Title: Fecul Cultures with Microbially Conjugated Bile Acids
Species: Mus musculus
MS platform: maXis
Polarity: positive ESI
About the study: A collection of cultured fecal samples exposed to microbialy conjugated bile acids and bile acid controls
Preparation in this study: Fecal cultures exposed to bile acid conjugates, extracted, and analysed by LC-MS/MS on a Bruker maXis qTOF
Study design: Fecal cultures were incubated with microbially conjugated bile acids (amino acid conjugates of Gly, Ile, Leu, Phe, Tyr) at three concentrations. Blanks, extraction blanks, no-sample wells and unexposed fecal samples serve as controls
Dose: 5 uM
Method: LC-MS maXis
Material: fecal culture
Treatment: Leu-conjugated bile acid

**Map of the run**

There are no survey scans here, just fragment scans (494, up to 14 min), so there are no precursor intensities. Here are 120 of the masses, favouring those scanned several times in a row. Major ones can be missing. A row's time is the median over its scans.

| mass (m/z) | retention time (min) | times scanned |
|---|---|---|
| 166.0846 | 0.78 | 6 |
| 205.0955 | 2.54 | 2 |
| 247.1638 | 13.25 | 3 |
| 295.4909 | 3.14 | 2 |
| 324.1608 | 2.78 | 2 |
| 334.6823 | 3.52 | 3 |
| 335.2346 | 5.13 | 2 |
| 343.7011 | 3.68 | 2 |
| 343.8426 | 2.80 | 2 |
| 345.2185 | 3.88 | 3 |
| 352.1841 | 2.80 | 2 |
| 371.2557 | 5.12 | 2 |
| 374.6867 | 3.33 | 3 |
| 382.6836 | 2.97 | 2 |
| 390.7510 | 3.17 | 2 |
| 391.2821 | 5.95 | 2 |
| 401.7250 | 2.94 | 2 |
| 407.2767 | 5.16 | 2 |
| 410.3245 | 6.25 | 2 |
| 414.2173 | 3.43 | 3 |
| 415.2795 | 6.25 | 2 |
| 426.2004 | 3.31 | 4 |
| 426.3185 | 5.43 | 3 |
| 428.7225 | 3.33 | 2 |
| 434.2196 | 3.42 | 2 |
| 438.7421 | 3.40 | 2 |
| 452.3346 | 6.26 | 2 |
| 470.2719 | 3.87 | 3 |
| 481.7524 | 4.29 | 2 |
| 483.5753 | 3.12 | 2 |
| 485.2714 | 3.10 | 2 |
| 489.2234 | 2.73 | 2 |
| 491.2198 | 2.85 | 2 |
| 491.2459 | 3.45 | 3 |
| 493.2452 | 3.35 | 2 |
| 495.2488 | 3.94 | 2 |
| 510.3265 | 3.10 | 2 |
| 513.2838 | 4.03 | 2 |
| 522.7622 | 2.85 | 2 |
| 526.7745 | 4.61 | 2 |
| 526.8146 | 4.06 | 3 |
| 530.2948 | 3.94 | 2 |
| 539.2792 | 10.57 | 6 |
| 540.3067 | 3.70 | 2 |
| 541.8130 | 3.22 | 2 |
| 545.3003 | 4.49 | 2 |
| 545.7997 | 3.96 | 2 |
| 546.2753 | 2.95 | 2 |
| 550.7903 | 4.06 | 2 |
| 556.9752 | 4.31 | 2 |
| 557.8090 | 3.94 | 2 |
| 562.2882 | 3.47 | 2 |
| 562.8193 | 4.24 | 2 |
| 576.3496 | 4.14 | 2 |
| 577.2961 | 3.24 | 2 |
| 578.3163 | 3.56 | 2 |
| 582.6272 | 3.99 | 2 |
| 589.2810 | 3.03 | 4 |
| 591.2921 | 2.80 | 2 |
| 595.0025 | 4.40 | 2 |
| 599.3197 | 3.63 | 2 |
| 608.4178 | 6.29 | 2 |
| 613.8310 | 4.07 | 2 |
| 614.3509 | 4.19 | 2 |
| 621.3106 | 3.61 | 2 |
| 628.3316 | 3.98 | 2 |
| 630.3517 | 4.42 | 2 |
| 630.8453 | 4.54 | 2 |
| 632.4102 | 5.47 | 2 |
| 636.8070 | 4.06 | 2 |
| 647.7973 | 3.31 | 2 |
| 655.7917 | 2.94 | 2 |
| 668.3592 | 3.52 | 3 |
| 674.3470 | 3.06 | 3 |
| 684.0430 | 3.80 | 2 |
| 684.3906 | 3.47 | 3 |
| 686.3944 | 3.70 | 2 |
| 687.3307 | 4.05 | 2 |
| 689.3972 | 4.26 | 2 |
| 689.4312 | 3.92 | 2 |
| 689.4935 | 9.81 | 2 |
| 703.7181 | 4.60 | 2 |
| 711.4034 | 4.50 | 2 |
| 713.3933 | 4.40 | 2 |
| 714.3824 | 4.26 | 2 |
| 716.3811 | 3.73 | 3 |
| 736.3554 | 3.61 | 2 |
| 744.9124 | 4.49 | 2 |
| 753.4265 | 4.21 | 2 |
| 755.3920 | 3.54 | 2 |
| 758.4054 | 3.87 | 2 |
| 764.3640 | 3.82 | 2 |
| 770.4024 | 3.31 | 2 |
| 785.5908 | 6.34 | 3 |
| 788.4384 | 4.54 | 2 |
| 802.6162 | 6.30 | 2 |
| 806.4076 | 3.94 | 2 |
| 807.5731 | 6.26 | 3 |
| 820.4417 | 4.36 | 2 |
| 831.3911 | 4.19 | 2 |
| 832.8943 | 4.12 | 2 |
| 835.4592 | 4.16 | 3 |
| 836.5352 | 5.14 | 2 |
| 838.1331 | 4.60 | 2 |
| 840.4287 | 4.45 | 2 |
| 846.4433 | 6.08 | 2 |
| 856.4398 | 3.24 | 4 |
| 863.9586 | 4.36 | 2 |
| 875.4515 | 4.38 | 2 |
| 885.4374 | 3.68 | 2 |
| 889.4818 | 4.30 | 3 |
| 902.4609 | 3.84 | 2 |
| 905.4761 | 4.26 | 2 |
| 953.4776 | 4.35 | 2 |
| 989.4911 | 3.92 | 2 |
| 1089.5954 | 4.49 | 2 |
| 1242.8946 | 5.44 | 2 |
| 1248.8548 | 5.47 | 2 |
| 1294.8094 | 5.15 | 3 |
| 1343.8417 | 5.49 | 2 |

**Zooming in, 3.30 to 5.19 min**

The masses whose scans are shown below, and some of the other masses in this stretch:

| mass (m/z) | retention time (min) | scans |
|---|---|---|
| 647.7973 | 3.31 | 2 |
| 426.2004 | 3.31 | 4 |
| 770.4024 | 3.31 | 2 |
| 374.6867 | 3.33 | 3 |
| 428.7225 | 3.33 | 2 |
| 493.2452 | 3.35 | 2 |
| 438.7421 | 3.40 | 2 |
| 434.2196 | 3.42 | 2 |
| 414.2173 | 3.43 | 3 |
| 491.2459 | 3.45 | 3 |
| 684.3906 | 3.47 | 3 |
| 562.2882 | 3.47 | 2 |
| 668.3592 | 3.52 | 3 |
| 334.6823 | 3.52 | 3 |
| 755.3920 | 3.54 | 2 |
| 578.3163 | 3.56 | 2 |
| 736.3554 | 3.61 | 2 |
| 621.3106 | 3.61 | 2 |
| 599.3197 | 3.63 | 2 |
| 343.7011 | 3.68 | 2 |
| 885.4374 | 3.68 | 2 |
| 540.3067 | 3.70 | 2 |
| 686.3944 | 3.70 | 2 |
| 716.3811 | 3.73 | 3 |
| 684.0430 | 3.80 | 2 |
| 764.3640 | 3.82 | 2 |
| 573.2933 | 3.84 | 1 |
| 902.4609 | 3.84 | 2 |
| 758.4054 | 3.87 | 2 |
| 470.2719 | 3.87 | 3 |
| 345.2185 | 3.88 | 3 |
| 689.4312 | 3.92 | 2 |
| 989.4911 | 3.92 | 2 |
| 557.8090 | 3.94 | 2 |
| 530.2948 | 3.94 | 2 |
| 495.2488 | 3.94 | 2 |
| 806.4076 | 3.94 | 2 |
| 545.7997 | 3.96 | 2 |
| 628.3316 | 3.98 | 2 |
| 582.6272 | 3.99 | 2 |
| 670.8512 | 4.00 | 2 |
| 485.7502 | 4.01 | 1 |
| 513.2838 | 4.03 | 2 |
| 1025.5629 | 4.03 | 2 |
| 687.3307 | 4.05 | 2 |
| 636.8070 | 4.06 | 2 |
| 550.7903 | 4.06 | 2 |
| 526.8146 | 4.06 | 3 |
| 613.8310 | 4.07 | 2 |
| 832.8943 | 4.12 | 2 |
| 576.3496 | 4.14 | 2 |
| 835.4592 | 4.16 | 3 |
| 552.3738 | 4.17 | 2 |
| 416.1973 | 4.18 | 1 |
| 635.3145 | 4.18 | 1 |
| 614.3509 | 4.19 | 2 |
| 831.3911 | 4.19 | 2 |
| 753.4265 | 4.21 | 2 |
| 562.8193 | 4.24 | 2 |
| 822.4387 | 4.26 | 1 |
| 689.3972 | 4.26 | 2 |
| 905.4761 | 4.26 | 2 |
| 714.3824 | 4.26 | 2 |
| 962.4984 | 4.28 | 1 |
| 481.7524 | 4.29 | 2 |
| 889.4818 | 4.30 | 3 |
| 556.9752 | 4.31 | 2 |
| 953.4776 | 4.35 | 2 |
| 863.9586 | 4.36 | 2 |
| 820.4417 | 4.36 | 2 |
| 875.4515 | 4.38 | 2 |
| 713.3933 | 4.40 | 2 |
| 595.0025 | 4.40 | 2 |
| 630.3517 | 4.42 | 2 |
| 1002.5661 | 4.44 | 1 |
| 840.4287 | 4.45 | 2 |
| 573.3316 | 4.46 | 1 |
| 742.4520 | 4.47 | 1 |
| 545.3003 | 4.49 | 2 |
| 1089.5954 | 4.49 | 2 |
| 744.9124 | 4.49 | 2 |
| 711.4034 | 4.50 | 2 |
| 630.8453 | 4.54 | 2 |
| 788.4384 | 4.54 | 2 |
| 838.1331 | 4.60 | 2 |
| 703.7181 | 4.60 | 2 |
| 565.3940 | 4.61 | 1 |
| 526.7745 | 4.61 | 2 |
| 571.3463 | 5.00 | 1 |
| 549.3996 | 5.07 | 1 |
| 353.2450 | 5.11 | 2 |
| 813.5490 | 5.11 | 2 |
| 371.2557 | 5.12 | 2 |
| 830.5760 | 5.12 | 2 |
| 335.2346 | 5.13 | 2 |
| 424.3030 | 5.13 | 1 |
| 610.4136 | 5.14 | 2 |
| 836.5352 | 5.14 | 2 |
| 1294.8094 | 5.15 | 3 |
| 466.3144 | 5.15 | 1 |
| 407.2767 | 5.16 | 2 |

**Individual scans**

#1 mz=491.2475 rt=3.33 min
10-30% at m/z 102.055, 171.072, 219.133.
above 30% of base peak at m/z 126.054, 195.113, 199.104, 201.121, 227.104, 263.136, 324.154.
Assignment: Ion C24H35N4O7+, likely [M+H]+ of C24H34N4O7; structure open. Confidence 0.90.
Peaks: 102.055: C4H8NO2+; 126.054: C6H8NO2+; 195.113: C10H15N2O2+; 199.104: C9H15N2O3+; 201.121: C9H17N2O3+; 219.133: C9H19N2O4+; 227.104: C15H15O2+; 263.136: C14H19N2O3+
Ranked candidates for C24H34N4O7 [M+H]+: CCC(C)C(NC(=O)C(N)CC(=O)O)C(=O)N1CCCC1C(=O)NC(Cc1ccccc1)C(=O)O, p=15%; CC(C)C(NC(=O)C(N)CCC(=O)O)C(=O)N1CCCC1C(=O)NC(Cc1ccccc1)C(=O)O (in silico), p=5%; CC(C)C(N)C(=O)NC(CCC(=O)O)C(=O)N1CCCC1C(=O)NC(Cc1ccccc1)C(=O)O (in silico), p=3%; something else, p=77%

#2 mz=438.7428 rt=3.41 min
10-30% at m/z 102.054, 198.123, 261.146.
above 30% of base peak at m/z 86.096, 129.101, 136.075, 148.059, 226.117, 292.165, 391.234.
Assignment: Fragments with one fitting formula: 102.054 C4H8NO2+, 86.096 C5H12N+.

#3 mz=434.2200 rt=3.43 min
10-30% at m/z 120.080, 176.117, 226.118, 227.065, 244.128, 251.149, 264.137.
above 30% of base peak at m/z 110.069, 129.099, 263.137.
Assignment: Fragments with one fitting formula: 120.080 C8H10N+.

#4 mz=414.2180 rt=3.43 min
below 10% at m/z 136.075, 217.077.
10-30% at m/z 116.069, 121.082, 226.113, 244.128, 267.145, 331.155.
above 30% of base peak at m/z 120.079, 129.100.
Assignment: Fragments with one fitting formula: 116.069 C5H10NO2+.

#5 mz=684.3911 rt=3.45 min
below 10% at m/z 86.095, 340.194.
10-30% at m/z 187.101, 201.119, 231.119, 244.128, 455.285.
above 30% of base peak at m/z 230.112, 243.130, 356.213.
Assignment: Ion C31H54N7O10+, likely [M+H]+ of C31H53N7O10; structure open. A better scan would help confirm this. Confidence 0.87.
Peaks: 86.095: C5H12N+

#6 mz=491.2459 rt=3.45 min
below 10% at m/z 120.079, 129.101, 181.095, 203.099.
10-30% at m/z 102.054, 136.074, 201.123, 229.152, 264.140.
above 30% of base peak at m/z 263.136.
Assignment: Tentative composition C24H35N4O7+. Confidence 0.84.
Peaks: 102.054: C4H8NO2+; 120.079: C8H10N+; 129.101: C6H13N2O+; 136.074: C8H10NO+; 181.095: C9H13N2O2+; 201.123: C9H17N2O3+; 203.099: C8H15N2O4+; 263.136: C14H19N2O3+

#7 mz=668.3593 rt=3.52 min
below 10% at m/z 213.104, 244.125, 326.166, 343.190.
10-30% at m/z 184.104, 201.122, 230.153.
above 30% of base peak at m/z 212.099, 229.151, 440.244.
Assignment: Ion C30H50N7O10+, likely [M+H]+ of C30H49N7O10; structure open. Confidence 0.98.
Peaks: 201.122: C9H17N2O3+; 244.125: C5H18N5O6+

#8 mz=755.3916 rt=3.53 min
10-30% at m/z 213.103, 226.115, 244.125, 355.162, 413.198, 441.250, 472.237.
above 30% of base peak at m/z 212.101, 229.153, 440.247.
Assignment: Ion C33H55N8O12+, likely [M+H]+ of C33H54N8O12; structure open. Confidence 0.90.
Peaks: 212.101: C9H14N3O3+

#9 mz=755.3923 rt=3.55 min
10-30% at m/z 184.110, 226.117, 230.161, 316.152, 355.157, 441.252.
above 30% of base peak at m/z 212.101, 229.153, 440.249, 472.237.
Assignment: Ion C33H55N8O12+, likely [M+H]+ of C33H54N8O12; structure open. Confidence 0.94.
Peaks: 184.110: C13H14N+; 212.101: C9H14N3O3+; 226.117: C10H16N3O3+

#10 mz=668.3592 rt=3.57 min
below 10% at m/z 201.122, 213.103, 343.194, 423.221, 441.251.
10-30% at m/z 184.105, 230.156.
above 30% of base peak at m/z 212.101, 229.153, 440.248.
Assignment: Ion C30H50N7O10+, likely [M+H]+ of C30H49N7O10; structure open. Confidence 1.00.
Peaks: 184.105: C8H14N3O2+; 201.122: C9H17N2O3+; 212.101: C9H14N3O3+

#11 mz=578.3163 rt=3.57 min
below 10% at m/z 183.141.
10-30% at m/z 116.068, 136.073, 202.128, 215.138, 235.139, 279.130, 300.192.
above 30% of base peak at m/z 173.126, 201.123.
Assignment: Ion C28H44N5O8+, likely [M+H]+ of C28H43N5O8; structure open. Confidence 0.93.
Peaks: 201.123: C9H17N2O3+; 215.138: C10H19N2O3+; 279.130: C14H19N2O4+; 300.192: C19H26NO2+

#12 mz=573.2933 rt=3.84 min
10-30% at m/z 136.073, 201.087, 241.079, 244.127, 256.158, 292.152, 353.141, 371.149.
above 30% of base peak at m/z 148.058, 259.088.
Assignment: Not annotated.

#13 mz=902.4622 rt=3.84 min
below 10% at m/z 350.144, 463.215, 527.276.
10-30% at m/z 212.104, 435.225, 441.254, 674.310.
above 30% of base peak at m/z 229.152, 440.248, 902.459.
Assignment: Ion C42H64N9O13+, likely [M+H]+ of C42H63N9O13; structure open. Confidence 0.94. Likely class: Peptidomimetics.
Peaks: 212.104: C14H14NO+; 902.459: C42H64N9O13+ (precursor)
Ranked candidates for C42H63N9O13 [M+H]+: CCC(C)C(NC(=O)C1CCCN1C(=O)C(CC(N)=O)NC(=O)C1CCCN1C(=O)C(NC(=O)C(CC(=O)O)NC(=O)C(CO)NC(=O)C(N)Cc1ccccc1)C(C)CC)C(=O)O, p=28%; something else, p=72%

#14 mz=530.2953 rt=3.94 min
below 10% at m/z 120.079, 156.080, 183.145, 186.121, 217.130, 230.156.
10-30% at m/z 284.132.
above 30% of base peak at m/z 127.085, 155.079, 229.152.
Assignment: Composition C27H40N5O6+; not identified further. Confidence 1.00.
Peaks: 120.079: C8H10N+; 127.085: C6H11N2O+; 186.121: C8H16N3O2+; 217.130: C13H17N2O+; 284.132: C11H18N5O4+

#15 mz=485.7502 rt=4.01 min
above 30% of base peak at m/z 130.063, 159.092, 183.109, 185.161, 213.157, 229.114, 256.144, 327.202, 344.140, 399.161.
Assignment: Unknown.

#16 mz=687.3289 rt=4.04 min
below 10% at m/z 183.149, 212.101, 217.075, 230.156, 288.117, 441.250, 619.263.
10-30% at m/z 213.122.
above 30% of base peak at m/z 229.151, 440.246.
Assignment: Unknown.

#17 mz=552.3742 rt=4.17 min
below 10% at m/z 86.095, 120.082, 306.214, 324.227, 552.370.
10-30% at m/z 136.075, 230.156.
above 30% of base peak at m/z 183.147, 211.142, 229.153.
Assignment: Ion C28H50N5O6+, likely [M+H]+ of C28H49N5O6; structure open. Confidence 0.94.
Peaks: 86.095: C5H12N+; 136.075: C8H10NO+; 183.147: C10H19N2O+; 211.142: C11H19N2O2+; 324.227: C17H30N3O3+; 552.370: C28H50N5O6+ (precursor)
Ranked candidates for C28H49N5O6 [M+H]+: CC(C)CC(N)C(=O)N1CCCC1C(=O)NC(CC(C)C)C(=O)N1CCCC1C(=O)NC(CC(C)C)C(=O)O, p=33%; CCC(C)C(N)C(=O)N1CCCC1C(=O)NC(C(=O)N1CCCC1C(=O)NC(C(=O)O)C(C)CC)C(C)CC (in silico), p=10%; something else, p=57%

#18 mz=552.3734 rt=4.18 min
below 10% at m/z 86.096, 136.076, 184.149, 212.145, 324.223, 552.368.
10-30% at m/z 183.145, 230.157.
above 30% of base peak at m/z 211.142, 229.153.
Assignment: Ion C28H50N5O6+, likely [M+H]+ of C28H49N5O6; structure open. Confidence 0.95.
Peaks: 136.076: C8H10NO+; 211.142: C11H19N2O2+; 552.368: C28H50N5O6+ (precursor)
Ranked candidates for C28H49N5O6 [M+H]+: CC(C)CC(N)C(=O)N1CCCC1C(=O)NC(CC(C)C)C(=O)N1CCCC1C(=O)NC(CC(C)C)C(=O)O, p=33%; CCC(C)C(N)C(=O)N1CCCC1C(=O)NC(C(=O)N1CCCC1C(=O)NC(C(=O)O)C(C)CC)C(C)CC (in silico), p=10%; something else, p=57%

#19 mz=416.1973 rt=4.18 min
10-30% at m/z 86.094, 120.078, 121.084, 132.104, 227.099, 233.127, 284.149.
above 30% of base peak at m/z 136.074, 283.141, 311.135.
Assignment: Fragments with one fitting formula: 121.084 C5H13O3+, 86.094 C5H12N+.

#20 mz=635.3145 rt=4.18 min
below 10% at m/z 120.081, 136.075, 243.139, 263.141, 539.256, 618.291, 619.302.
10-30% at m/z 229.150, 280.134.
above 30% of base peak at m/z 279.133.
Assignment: No annotation.

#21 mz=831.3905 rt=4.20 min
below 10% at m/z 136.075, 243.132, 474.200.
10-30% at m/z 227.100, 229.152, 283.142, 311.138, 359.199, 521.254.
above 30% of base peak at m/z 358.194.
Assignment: [M+H]+ of C43H54N6O11; a weak lead is CC(C)CC(NC(=O)C(CCC(=O)O)NC(=O)C1CCCN1C(=O)C(Cc1ccc(O)cc1)NC(=O)C(Cc1ccccc1)NC(=O)C(N)Cc1ccc(O)cc1)C(=O)O or something close to it. Confidence 0.52. Likely class: Polypeptides.
Peaks: 136.075: C8H10NO+; 283.142: C17H19N2O2+; 358.194: C16H28N3O6+
Ranked candidates for C43H54N6O11 [M+H]+: CC(C)CC(NC(=O)C(CCC(=O)O)NC(=O)C1CCCN1C(=O)C(Cc1ccc(O)cc1)NC(=O)C(Cc1ccccc1)NC(=O)C(N)Cc1ccc(O)cc1)C(=O)O, p=38%; something else, p=62%

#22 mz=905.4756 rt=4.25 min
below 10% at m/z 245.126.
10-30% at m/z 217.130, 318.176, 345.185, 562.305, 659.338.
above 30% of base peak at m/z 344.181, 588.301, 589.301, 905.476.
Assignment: [M+H]+ of C46H64N8O11; a weak lead is CC(NC(=O)C(NC(=O)C(N)Cc1ccccc1)C(C)C)C(=O)N1CCCC1C(=O)NC(Cc1ccccc1)C(=O)N1CCCC1C(=O)NC(CCC(=O)O)C(=O)NC(C(=O)O)C(C)C or something close to it. Confidence 0.65.

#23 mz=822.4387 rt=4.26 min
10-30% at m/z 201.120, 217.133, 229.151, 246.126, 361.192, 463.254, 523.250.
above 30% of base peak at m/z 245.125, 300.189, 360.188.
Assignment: Ion C42H60N7O10+, likely [M+H]+ of C42H59N7O10; structure open. Confidence 0.88.
Peaks: 217.133: C13H17N2O+
Ranked candidates for C42H59N7O10 [M+H]+: CC(C)CC(NC(=O)C(N)CO)C(=O)NC(C(=O)NC(Cc1ccc(O)cc1)C(=O)N1CCCC1C(=O)NC(Cc1ccccc1)C(=O)N1CCCC1C(=O)O)C(C)C (in silico), p=11%; CCC(C)C(NC(=O)C(N)CO)C(=O)NC(C(=O)NC(Cc1ccc(O)cc1)C(=O)N1CCCC1C(=O)NC(Cc1ccccc1)C(=O)N1CCCC1C(=O)O)C(C)C (in silico), p=4%; something else, p=85%

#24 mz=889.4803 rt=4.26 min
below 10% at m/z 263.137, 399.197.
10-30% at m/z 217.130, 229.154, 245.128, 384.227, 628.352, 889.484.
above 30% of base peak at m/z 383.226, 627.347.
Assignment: [M+H]+ of C46H64N8O10; a weak lead is CCC(C)C(NC(=O)C1CCCN1C(=O)CNC(=O)C1CCCN1C(=O)C(Cc1ccccc1)NC(=O)C1CCCN1C(=O)C(Cc1ccc(O)cc1)NC(=O)C(N)C(C)C)C(=O)O or something close to it. Confidence 0.51. Likely class: Carboxylic acids and derivatives.
Peaks: 217.130: C13H17N2O+; 263.137: C14H19N2O3+; 889.484: C46H65N8O10+ (precursor)
Ranked candidates for C46H64N8O10 [M+H]+: CCC(C)C(NC(=O)C1CCCN1C(=O)CNC(=O)C1CCCN1C(=O)C(Cc1ccccc1)NC(=O)C1CCCN1C(=O)C(Cc1ccc(O)cc1)NC(=O)C(N)C(C)C)C(=O)O, p=38%; something else, p=62%

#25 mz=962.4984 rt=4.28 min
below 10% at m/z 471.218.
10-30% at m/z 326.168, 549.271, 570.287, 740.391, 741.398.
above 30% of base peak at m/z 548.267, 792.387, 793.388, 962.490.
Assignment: Ion C48H68N9O12+, likely [M+H]+ of C48H67N9O12; structure open. Confidence 0.84.
Ranked candidates for C48H67N9O12 [M+H]+: CC(NC(=O)C(N)C(C)C)C(=O)N1CCCC1C(=O)NC(Cc1ccccc1)C(=O)N1CCCC1C(=O)NC(CCC(=O)O)C(=O)NC(C(=O)NC(Cc1ccccc1)C(=O)NCC(=O)O)C(C)C (in silico), p=14%; something else, p=86%

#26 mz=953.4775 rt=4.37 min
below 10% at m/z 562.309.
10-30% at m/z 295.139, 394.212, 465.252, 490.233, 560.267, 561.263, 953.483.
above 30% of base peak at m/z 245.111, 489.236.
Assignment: Tentative composition C50H65N8O11+. Confidence 0.66.
Ranked candidates for C50H64N8O11 [M+H]+: CC(NC(=O)C(NC(=O)C(Cc1ccccc1)NC(=O)C(N)Cc1ccccc1)C(C)C)C(=O)N1CCCC1C(=O)NC(Cc1ccccc1)C(=O)N1CCCC1C(=O)NC(CCC(=O)O)C(=O)O (in silico), p=12%; something else, p=88%

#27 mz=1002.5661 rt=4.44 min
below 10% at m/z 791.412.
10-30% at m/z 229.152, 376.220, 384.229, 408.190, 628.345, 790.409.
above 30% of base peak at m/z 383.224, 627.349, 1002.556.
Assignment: Ion C52H76N9O11+, likely [M+H]+ of C52H75N9O11; structure open. Confidence 0.86.

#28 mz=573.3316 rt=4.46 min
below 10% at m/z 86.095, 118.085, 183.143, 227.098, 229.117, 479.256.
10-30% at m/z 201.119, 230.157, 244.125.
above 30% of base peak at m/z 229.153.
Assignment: Fragments with one fitting formula: 118.085 C5H12NO2+, 86.095 C5H12N+.

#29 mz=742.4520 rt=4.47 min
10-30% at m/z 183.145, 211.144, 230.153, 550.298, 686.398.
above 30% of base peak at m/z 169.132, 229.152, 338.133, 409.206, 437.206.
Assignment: Tentative composition C38H60N7O8+. Confidence 0.63.
Peaks: 169.132: C9H17N2O+; 211.144: C16H19+; 437.206: C25H29N2O5+

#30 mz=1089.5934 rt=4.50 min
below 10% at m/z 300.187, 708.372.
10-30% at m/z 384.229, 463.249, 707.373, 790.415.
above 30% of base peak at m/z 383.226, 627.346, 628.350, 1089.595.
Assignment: [M+H]+ of C55H80N10O13; a weak lead is CCC(C)C(NC(=O)C1CCCN1C(=O)CNC(=O)C1CCCN1C(=O)C(Cc1ccccc1)NC(=O)C1CCCN1C(=O)C(Cc1ccc(O)cc1)NC(=O)C(NC(=O)C(CC(C)C)NC(=O)C(N)CO)C(C)C)C(=O)O or something close to it. Confidence 0.50. Likely class: Polypeptides.

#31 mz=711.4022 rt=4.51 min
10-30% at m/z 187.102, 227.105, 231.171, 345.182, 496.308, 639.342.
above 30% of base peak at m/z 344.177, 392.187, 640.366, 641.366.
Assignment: Unassigned.

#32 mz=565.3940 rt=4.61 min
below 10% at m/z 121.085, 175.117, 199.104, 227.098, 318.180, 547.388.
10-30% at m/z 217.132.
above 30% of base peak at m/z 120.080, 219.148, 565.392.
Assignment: Fragments with one fitting formula: 120.080 C8H10N+.

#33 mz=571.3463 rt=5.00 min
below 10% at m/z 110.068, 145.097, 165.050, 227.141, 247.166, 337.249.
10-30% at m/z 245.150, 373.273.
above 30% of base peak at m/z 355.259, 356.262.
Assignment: Ion C30H51O10+, likely [M+H]+ of C30H50O10; structure open. Much of the strong signal is not assigned to this ion.

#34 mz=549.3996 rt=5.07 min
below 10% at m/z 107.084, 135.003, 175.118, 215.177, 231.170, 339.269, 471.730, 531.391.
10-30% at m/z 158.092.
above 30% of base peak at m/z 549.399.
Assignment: [M+H]+ of C30H52N4O5; probably Arg-UDCA, CC(CCC(=O)NC(CCCNC(=N)N)C(=O)O)C1CCC2C3C(O)CC4CC(O)CCC4(C)C3CCC12C or a near isomer. Confidence 0.76. Likely class: Steroids and steroid derivatives.
Peaks: 107.084: C8H11+; 135.003: C2H3N2O5+; 158.092: C6H12N3O2+; 175.118: C6H15N4O2+; 215.177: C16H23+; 549.399: C30H53N4O5+ (precursor)
Ranked candidates for C30H52N4O5 [M+H]+: Arg-UDCA, CC(CCC(=O)NC(CCCNC(=N)N)C(=O)O)C1CCC2C3C(O)CC4CC(O)CCC4(C)C3CCC12C, p=22%; Arg-DCA, CC(CCC(=O)NC(CCCNC(=N)N)C(=O)O)C1CCC2C3CCC4CC(O)CCC4(C)C3CC(O)C12C, p=15%; something else, p=63%

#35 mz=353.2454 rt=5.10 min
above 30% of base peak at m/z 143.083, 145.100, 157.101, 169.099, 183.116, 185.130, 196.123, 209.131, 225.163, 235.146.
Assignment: Composition C24H33O2+; not identified further. Confidence 1.00. Likely class: Steroids and steroid derivatives.
Peaks: 143.083: C11H11+; 145.100: C11H13+; 157.101: C12H13+ (loss of C12H20O2); 169.099: C13H13+ (loss of C11H20O2); 183.116: C14H15+ (loss of C10H18O2); 185.130: C14H17+ (loss of C10H16O2); 209.131: C16H17+ (loss of C8H16O2); 225.163: C17H21+ (loss of C7H12O2); 235.146: C18H19+ (loss of C6H14O2)

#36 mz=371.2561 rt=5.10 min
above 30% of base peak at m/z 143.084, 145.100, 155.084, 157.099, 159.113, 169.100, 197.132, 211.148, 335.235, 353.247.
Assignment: Composition C24H35O3+; not identified further. May be an in-source fragment. Confidence 1.00.
Peaks: 143.084: C11H11+; 145.100: C11H13+; 155.084: C12H11+; 157.099: C12H13+; 169.100: C13H13+; 197.132: C15H17+ (loss of C9H18O3); 211.148: C16H19+ (loss of C8H16O3); 335.235: C24H31O+ (loss of 2 H2O); 353.247: C24H33O2+ (loss of H2O)

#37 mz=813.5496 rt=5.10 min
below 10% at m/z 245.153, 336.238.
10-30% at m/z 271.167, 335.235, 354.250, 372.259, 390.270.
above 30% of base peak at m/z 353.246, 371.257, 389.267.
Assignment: Composition C48H77O10+; not identified further. Confidence 1.00.
Peaks: 245.153: C16H21O2+; 271.167: C18H23O2+; 335.235: C24H31O+; 353.246: C24H33O2+; 371.257: C24H35O3+; 389.267: C24H37O4+

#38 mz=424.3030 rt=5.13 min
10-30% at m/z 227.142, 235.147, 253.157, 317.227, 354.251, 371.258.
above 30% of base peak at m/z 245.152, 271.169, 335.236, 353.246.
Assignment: [M+NH4]+ of C24H38O5; best candidate, uncertain: 7-Ketodeoxycholic acid, CC(CCC(=O)O)C1CCC2C3C(=O)CC4CC(O)CCC4(C)C3CC(O)C12C. Confidence 0.65.
Peaks: 227.142: C16H19O+; 317.227: C17H33O5+ (loss of C7H9N); 335.236: C24H31O+; 353.246: C24H33O2+
Ranked candidates for C24H38O5 [M+NH4]+: 7-Ketodeoxycholic acid, CC(CCC(=O)O)C1CCC2C3C(=O)CC4CC(O)CCC4(C)C3CC(O)C12C, p=65%; something else, p=35%

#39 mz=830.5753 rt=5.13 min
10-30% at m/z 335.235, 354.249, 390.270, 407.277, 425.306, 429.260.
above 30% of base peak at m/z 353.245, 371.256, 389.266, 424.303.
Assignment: Appears at about the same time as scan 38, and the two masses fit one molecule, C24H38O5, as [M+NH4]+ there and [2M+NH4]+ here. Without that clue: Likely 3-alpha-7-beta-12-keto, CC(CCC(=O)O)C1CCC2C3C(O)CC4CC(O)CCC4(C)C3CC(=O)C12C (C24H38O5, [2M+NH4]+). Another ion of the same compound would help confirm this. Confidence 0.75.
Peaks: 335.235: C24H31O+; 353.245: C24H33O2+; 371.256: C24H35O3+; 389.266: C24H37O4+; 407.277: C24H39O5+; 424.303: C24H42NO5+; 429.260: C26H37O5+

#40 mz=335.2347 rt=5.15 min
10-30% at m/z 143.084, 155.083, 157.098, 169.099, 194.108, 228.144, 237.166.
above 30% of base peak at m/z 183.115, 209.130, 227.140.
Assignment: Composition C24H31O+; not identified further. Confidence 0.90.
Peaks: 143.084: C11H11+ (loss of C13H20O); 155.083: C12H11+ (loss of C12H20O); 169.099: C13H13+ (loss of C11H18O); 183.115: C14H15+ (loss of C10H16O); 209.130: C16H17+ (loss of C8H14O); 227.140: C16H19O+ (loss of C8H12)

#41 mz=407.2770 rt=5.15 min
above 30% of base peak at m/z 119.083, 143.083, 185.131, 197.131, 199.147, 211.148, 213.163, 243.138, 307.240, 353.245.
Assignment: Appears at about the same time as scan 39, and the two masses fit one molecule, C24H38O5, as [2M+NH4]+ there and [M+H]+ here. C24H38O5, [M+H]+: 3-alpha-7-beta-12-keto or an isomer (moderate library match). CC(CCC(=O)O)C1CCC2C3C(O)CC4CC(O)CCC4(C)C3CC(=O)C12C.
Peaks: 119.083: C9H11+; 185.131: C14H17+; 197.131: C15H17+; 199.147: C15H19+; 211.148: C16H19+; 213.163: C16H21+ (loss of C8H18O5); 307.240: C23H31+; 353.245: C24H33O2+ (loss of 3 H2O)

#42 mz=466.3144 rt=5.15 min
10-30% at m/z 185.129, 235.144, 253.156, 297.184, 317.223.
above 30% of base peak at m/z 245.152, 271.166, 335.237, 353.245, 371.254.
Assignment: Ion C26H44NO6+, likely [M+NH4]+ of C26H40O6; structure open. Confidence 0.78.
Peaks: 235.144: C18H19+; 245.152: C16H21O2+; 253.156: C18H21O+; 317.223: C24H29+; 335.237: C17H35O6+ (loss of C9H9N); 353.245: C24H33O2+; 371.254: C24H35O3+

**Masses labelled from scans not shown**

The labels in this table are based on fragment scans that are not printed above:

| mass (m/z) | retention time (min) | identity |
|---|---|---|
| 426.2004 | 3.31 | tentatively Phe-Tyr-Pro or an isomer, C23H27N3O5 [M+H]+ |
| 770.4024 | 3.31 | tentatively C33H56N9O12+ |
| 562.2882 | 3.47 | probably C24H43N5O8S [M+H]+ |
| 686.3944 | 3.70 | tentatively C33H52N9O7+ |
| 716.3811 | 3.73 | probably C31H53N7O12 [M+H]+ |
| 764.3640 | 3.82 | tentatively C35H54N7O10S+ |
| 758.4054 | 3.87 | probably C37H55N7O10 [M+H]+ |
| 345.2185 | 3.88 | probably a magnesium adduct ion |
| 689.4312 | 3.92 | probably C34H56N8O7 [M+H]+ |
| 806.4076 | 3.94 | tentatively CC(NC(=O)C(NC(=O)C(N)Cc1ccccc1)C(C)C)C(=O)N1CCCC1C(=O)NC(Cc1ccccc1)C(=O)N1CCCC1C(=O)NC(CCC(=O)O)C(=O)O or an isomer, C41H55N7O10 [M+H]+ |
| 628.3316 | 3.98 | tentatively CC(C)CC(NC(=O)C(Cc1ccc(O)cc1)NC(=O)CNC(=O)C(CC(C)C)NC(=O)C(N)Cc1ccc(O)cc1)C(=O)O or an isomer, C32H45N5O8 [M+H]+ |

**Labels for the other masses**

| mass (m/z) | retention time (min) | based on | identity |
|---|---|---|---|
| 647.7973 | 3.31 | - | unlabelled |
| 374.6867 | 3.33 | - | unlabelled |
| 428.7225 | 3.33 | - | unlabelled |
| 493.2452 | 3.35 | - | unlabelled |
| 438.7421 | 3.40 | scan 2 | unlabelled |
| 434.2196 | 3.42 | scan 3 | unlabelled |
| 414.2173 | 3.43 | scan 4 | unlabelled |
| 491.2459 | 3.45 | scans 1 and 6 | probably C24H34N4O7 [M+H]+ |
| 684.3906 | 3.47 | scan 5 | probably C31H53N7O10 [M+H]+ |
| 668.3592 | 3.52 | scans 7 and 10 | probably C30H49N7O10 [M+H]+ |
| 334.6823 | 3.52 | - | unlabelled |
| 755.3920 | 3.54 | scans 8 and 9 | probably C33H54N8O12 [M+H]+ |
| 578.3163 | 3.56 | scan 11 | probably C28H43N5O8 [M+H]+ |
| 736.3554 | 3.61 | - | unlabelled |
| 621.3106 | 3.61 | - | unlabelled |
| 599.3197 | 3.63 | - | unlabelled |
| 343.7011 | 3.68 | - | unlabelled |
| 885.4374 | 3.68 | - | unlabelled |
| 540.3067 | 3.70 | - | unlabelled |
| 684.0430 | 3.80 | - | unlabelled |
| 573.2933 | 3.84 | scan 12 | unlabelled |
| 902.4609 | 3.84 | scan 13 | probably C42H63N9O13 [M+H]+ |
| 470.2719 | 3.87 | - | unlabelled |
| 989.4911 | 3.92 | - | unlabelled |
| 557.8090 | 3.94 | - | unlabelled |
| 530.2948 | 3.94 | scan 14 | C27H40N5O6+ |
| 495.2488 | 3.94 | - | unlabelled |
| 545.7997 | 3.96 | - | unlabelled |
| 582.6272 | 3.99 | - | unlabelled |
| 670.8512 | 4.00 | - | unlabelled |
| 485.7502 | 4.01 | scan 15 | unlabelled |
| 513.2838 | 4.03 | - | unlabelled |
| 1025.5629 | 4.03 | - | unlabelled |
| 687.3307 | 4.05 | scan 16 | unlabelled |
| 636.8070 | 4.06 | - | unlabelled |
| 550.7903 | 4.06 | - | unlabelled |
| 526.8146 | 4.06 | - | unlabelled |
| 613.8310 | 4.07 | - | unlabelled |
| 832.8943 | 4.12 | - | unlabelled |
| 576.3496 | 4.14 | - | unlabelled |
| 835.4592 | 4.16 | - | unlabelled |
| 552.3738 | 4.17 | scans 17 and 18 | probably C28H49N5O6 [M+H]+ |
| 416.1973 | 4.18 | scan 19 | unlabelled |
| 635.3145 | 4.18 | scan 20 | unlabelled |
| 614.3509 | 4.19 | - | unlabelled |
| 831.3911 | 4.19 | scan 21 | tentatively CC(C)CC(NC(=O)C(CCC(=O)O)NC(=O)C1CCCN1C(=O)C(Cc1ccc(O)cc1)NC(=O)C(Cc1ccccc1)NC(=O)C(N)Cc1ccc(O)cc1)C(=O)O or an isomer, C43H54N6O11 [M+H]+ |
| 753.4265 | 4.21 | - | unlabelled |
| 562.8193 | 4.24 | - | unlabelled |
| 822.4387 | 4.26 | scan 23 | probably C42H59N7O10 [M+H]+ |
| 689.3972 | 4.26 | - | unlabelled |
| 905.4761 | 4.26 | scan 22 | tentatively CC(NC(=O)C(NC(=O)C(N)Cc1ccccc1)C(C)C)C(=O)N1CCCC1C(=O)NC(Cc1ccccc1)C(=O)N1CCCC1C(=O)NC(CCC(=O)O)C(=O)NC(C(=O)O)C(C)C or an isomer, C46H64N8O11 [M+H]+ |
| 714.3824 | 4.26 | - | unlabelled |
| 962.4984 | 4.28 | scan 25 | probably C48H67N9O12 [M+H]+ |
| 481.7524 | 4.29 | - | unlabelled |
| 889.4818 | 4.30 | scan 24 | tentatively CCC(C)C(NC(=O)C1CCCN1C(=O)CNC(=O)C1CCCN1C(=O)C(Cc1ccccc1)NC(=O)C1CCCN1C(=O)C(Cc1ccc(O)cc1)NC(=O)C(N)C(C)C)C(=O)O or an isomer, C46H64N8O10 [M+H]+ |
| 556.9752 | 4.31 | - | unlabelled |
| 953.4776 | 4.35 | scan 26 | tentatively C50H65N8O11+ |
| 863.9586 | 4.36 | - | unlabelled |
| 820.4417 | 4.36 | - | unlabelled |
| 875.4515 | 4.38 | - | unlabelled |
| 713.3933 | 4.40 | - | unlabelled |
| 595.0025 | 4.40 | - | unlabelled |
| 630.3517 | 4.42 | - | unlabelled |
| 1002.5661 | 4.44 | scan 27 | probably C52H75N9O11 [M+H]+ |
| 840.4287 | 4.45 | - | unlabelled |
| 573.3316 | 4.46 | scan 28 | unlabelled |
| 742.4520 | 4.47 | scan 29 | tentatively C38H60N7O8+ |
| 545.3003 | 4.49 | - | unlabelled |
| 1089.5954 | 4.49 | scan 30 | tentatively CCC(C)C(NC(=O)C1CCCN1C(=O)CNC(=O)C1CCCN1C(=O)C(Cc1ccccc1)NC(=O)C1CCCN1C(=O)C(Cc1ccc(O)cc1)NC(=O)C(NC(=O)C(CC(C)C)NC(=O)C(N)CO)C(C)C)C(=O)O or an isomer, C55H80N10O13 [M+H]+ |
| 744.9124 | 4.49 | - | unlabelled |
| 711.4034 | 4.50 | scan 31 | unlabelled |
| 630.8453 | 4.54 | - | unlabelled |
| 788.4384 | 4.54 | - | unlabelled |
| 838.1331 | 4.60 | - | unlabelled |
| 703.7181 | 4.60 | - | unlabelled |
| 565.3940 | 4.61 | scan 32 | unlabelled |
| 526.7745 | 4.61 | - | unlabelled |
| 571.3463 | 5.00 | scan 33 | probably C30H50O10 [M+H]+ (the spectrum may be mixed) |
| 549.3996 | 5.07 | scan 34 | likely Arg-UDCA or an isomer, C30H52N4O5 [M+H]+ |
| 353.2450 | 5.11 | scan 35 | C24H33O2+ |
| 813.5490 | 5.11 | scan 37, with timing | probably [2M+H]+ of the molecule that gives 830.5760 (likely 3-alpha-7-beta-12-keto) |
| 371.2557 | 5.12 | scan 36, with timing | probably [M+H-2H2O]+ of the molecule that gives 830.5760 (likely 3-alpha-7-beta-12-keto) |
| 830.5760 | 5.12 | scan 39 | likely 3-alpha-7-beta-12-keto, C24H38O5 [2M+NH4]+ |
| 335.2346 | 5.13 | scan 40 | C24H31O+ |
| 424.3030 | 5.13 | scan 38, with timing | tentatively 7-Ketodeoxycholic acid, C24H38O5 [M+NH4]+, though it may just be [M+NH4]+ of the molecule that gives 830.5760 (likely 3-alpha-7-beta-12-keto) |
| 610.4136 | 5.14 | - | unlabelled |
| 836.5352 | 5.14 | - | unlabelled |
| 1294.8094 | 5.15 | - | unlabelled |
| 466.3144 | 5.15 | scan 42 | probably C26H40O6 [M+NH4]+ |
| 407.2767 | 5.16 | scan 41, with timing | probably [M+H]+ of the molecule that gives 830.5760 (likely 3-alpha-7-beta-12-keto) |

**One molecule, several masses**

- At 5.12 min, 4 masses probably come from one molecule, likely 3-alpha-7-beta-12-keto (C24H38O5): 830.5760 [2M+NH4]+, 407.2767 [M+H]+, 371.2557 [M+H-2H2O]+ and 813.5490 [2M+H]+.